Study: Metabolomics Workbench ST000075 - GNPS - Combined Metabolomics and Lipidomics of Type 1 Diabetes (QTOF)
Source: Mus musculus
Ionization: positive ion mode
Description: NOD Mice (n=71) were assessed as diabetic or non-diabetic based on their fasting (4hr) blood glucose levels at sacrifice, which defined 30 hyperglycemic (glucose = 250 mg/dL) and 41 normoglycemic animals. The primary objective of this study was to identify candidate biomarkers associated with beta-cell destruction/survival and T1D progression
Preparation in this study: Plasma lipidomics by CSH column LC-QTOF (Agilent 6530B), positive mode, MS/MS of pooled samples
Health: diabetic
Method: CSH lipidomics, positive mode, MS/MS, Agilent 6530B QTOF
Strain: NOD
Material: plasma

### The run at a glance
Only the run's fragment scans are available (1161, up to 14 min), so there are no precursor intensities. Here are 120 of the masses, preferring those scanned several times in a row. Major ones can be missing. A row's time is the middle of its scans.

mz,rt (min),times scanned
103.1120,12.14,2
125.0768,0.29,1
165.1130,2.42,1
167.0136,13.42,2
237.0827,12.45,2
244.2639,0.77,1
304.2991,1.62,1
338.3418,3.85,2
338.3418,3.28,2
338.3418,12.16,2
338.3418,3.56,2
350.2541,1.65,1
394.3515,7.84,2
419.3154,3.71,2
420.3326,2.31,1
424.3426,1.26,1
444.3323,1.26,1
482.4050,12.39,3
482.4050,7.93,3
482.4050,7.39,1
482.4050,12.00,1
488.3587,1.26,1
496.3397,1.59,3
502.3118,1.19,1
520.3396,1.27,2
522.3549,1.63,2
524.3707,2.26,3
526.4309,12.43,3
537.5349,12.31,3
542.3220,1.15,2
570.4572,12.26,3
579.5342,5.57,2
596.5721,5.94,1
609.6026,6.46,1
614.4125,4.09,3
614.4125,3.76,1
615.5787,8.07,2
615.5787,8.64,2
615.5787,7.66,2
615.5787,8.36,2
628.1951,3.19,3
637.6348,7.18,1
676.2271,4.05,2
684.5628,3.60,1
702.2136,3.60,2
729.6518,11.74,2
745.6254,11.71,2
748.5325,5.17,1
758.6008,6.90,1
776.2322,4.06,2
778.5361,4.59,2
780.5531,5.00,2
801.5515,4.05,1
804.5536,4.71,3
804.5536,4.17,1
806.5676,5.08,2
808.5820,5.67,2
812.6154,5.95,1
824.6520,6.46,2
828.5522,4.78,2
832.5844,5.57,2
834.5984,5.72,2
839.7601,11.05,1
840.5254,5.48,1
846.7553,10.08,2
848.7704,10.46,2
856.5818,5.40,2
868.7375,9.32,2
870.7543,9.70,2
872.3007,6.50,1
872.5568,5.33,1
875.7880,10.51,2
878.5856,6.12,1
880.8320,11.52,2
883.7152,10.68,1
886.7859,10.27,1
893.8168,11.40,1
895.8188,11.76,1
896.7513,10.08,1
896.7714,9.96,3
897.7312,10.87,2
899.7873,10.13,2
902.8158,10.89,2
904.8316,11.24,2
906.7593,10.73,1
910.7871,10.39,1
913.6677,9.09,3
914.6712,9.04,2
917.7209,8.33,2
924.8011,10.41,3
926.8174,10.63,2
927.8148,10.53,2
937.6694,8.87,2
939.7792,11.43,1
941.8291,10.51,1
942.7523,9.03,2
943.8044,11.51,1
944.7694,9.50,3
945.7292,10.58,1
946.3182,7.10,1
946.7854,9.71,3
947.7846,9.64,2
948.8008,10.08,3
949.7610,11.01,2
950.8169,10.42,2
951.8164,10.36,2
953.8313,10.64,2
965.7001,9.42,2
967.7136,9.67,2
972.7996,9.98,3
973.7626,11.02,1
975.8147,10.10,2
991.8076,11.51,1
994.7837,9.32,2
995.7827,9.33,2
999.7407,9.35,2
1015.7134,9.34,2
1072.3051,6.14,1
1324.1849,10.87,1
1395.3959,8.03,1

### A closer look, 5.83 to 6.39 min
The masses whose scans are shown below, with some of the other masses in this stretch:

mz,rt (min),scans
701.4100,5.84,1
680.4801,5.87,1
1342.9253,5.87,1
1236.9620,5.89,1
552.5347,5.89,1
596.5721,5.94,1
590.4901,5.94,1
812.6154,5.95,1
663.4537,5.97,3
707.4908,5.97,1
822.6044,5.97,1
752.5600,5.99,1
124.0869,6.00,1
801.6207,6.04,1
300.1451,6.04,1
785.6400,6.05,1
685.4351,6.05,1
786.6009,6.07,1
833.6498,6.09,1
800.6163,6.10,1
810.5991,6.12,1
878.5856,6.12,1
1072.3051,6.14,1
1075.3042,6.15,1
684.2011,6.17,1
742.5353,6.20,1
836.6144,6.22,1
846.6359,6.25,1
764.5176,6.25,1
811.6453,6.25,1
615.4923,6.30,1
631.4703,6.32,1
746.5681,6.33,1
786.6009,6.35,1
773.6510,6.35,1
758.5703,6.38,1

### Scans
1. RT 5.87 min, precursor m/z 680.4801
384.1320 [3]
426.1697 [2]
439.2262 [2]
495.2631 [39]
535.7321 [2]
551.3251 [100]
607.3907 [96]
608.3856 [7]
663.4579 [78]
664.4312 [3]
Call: Best ion formula, uncertain: C42H67NO4P+. This spectrum alone may not be enough to confirm it.

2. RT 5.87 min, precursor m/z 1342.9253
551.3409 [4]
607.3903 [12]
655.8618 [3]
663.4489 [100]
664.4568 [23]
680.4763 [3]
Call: Best ion formula, uncertain: C84H130NO8P2+. This ion alone may not settle the call. Some main peaks are unassigned, so the spectrum may be mixed.

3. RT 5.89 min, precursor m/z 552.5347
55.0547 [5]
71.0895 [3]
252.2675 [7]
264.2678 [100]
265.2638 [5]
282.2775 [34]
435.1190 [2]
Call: ceramide; Cer 18:1;O2/17:0; C35H69NO3; [M+H]+.
Peak formulas, by exact mass:
  55.0547 C4H7+
  252.2675 C17H34N+
  264.2678 C18H34N+
  282.2775 C18H36NO+

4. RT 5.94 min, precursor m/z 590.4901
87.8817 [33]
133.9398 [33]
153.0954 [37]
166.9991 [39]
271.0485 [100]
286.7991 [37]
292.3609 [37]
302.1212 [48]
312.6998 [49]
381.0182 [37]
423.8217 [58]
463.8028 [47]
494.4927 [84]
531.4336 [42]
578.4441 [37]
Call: Comes out with scan 3, and together they fit one molecule, C35H69NO3, as [M+H]+ there and [M+K]+ here. So this ion is probably C35H69KNO3+.

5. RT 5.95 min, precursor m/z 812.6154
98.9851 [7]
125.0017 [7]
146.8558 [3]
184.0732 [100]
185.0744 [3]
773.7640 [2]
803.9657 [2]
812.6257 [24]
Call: PC 38:3, C46H86NO8P, [M+H]+; phosphatidylcholine by its class-specific fragments.
Peak formulas, by exact mass:
  98.9851 H4O4P+
  184.0732 C5H15NO4P+

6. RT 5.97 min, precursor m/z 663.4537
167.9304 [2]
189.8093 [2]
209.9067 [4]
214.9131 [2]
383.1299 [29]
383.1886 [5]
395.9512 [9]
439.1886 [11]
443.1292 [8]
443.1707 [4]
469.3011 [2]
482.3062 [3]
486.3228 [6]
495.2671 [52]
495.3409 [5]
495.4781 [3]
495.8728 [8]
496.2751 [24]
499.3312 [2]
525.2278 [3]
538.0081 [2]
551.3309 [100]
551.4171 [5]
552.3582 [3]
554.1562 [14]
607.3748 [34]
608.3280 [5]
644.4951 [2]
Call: Composition C42H64O4P+; not identified further.

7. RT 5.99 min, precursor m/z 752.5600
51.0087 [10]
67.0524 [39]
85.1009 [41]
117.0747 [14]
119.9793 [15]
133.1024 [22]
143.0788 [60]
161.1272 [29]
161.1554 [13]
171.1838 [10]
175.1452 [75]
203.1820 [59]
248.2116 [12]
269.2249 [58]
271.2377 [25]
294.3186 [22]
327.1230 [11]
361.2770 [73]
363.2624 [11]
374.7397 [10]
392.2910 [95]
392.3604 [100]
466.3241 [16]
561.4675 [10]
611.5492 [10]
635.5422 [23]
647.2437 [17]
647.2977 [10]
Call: Composition C43H79NO7P+; not identified further.

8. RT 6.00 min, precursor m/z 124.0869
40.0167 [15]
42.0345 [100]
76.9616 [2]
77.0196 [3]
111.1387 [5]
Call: Likely formula C6H9N3 ([M+H]+, ion C6H10N3+). Confidence 0.78.
Peak formulas, by exact mass:
  42.0345 C2H4N+
Ranked candidates for C6H9N3 [M+H]+:
  benzene-1,3,5-triamine, Nc1cc(N)cc(N)c1 (34%)
  3,3'-Iminobispropanenitrile, N#CCCNCCC#N (10%)
  benzene-1,2,4-triamine, Nc1ccc(N)c(N)c1 (8%)
  2-amino-4,6-dimethylpyrimidine, Cc1cc(C)nc(N)n1 (5%)
  2,5-dimethylpyrimidin-4-amine, Cc1ncc(C)c(N)n1 (4%)
  none of these (39%)

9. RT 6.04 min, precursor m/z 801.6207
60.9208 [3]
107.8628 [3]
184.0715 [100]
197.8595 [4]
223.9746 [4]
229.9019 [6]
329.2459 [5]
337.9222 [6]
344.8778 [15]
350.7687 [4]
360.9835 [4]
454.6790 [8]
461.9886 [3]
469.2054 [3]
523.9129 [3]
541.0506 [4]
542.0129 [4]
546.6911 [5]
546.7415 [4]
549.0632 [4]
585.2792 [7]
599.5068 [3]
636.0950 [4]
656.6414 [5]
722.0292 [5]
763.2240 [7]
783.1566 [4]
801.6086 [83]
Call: Best ion formula, uncertain: C45H87NO8P+. What was isolated is the M+1 isotope of that ion.

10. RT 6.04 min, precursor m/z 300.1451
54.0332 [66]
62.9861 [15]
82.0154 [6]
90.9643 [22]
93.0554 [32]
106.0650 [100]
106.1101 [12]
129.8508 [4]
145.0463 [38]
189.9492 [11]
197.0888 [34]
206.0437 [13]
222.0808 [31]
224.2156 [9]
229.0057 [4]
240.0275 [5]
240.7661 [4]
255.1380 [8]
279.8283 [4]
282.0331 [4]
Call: By mass alone: 106.0650 C7H8N+, 54.0332 C3H4N+. No formula scored well. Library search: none.

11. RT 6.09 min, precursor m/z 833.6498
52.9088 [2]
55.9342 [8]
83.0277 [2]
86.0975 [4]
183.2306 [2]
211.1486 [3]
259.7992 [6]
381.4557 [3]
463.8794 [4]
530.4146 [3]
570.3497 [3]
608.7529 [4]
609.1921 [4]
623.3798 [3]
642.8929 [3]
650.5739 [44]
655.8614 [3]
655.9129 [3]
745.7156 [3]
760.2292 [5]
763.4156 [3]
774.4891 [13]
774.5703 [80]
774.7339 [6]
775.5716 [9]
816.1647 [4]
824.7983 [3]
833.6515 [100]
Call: Best ion formula, uncertain: C47H91N2NaO6P+.

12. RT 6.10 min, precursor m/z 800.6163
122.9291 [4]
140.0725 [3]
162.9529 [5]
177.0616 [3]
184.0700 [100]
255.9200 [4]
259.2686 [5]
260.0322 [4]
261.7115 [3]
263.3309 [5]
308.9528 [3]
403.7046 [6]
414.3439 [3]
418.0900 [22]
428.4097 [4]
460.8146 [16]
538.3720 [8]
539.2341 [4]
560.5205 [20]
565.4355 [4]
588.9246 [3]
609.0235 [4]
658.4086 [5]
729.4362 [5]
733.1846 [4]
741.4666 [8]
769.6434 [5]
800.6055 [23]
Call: Best ion formula, uncertain: C45H87NO8P+.

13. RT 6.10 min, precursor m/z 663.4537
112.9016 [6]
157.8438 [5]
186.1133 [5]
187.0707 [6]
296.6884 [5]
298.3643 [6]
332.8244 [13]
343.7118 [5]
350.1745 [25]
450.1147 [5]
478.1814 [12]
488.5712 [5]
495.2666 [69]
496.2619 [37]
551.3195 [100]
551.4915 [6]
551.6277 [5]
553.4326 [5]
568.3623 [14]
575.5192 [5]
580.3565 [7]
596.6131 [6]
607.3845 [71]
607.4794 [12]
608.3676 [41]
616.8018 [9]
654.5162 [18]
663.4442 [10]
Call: Composition C42H64O4P+; not identified further. Some main peaks are unassigned, so the spectrum may be mixed.

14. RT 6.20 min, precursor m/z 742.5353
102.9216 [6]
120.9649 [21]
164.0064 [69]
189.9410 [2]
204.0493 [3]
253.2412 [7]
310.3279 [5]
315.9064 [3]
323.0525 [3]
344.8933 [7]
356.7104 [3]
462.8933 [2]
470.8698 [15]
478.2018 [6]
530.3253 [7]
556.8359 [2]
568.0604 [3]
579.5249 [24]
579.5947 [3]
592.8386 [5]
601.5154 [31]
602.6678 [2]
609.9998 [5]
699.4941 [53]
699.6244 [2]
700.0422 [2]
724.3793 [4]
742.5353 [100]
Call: Composition C39H78NNaO8P+; not identified further. This scan alone may not settle the call.

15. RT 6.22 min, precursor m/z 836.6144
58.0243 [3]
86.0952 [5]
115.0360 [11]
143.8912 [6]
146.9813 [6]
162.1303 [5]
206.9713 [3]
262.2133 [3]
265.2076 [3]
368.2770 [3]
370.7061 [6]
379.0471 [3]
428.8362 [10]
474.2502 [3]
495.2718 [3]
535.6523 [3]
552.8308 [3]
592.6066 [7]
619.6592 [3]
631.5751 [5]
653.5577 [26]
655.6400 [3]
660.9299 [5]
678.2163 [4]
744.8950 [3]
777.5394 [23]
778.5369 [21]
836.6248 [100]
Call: Composition C46H88NNaO8P+; not identified further.

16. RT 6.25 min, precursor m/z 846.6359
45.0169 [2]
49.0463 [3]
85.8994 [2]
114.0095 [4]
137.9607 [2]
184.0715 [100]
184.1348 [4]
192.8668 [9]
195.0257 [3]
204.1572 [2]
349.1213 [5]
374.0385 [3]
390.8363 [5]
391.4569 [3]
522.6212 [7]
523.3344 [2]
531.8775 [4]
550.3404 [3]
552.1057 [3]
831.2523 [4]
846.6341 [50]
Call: Best ion formula, uncertain: C50H89NO7P+.

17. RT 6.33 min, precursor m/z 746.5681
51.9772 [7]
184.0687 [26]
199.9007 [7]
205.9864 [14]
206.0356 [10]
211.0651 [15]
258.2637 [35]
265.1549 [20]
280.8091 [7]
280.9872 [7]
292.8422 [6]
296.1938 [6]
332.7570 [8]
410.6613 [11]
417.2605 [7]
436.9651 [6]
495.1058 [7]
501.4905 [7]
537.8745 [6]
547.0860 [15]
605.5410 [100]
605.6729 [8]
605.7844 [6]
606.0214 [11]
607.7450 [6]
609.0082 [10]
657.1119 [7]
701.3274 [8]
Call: Composition C41H81NO8P+; not identified further.

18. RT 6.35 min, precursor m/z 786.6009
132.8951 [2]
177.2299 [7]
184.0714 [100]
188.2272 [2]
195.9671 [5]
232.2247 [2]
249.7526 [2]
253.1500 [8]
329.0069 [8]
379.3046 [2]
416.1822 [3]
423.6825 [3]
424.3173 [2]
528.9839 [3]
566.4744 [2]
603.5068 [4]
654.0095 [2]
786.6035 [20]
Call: Best ion formula, uncertain: C44H85NO8P+.

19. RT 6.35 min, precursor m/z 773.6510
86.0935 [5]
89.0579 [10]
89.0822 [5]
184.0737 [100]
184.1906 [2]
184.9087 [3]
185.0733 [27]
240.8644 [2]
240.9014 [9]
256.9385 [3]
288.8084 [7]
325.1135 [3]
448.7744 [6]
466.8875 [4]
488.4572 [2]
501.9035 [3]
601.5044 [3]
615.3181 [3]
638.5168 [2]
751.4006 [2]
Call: Level 3: SM 39:1;O2 | C44H89N2O6P | [M+H]+.
Peak formulas, by exact mass:
  184.0737 C5H15NO4P+

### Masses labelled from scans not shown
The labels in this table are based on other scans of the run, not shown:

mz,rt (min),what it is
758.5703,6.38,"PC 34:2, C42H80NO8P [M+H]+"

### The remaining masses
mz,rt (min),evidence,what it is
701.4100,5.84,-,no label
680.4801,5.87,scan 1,tentatively C42H67NO4P+
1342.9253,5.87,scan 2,tentatively C84H130NO8P2+ (the spectrum may be mixed)
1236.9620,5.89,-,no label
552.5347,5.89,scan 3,"Cer 18:1;O2/17:0, C35H69NO3 [M+H]+"
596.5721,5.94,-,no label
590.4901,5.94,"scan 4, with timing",probably [M+K]+ of the molecule that gives 552.5347 (Cer 18:1;O2/17:0)
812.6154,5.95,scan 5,"PC 38:3, C46H86NO8P [M+H]+"
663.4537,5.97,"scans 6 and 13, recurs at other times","probably C42H64O4P+ (perhaps background, or a peak's tail)"
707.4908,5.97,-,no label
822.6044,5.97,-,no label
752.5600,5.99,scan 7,probably C43H79NO7P+
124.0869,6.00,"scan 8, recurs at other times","probably C6H9N3 [M+H]+ (perhaps background, or a peak's tail)"
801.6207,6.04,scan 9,perhaps an isotope peak of C45H87NO8P+
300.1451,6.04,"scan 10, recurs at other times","no label (perhaps background, or a peak's tail)"
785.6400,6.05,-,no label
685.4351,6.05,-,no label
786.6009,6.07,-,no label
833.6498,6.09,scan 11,tentatively C47H91N2NaO6P+
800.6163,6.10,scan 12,tentatively C45H87NO8P+
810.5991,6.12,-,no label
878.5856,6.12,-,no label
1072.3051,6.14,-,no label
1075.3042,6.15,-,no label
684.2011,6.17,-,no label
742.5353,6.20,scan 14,probably C39H78NNaO8P+
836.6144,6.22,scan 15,probably C46H88NNaO8P+
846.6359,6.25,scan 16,tentatively C50H89NO7P+
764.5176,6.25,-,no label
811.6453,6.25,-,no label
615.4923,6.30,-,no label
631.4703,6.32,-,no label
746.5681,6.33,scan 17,probably C41H81NO8P+
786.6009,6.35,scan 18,tentatively C44H85NO8P+
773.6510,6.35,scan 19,"SM 39:1;O2, C44H89N2O6P [M+H]+"

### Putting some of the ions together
- At 5.89 min, 2 masses probably come from one molecule, Cer 18:1;O2/17:0 (C35H69NO3): 552.5347 [M+H]+ and 590.4901 [M+K]+.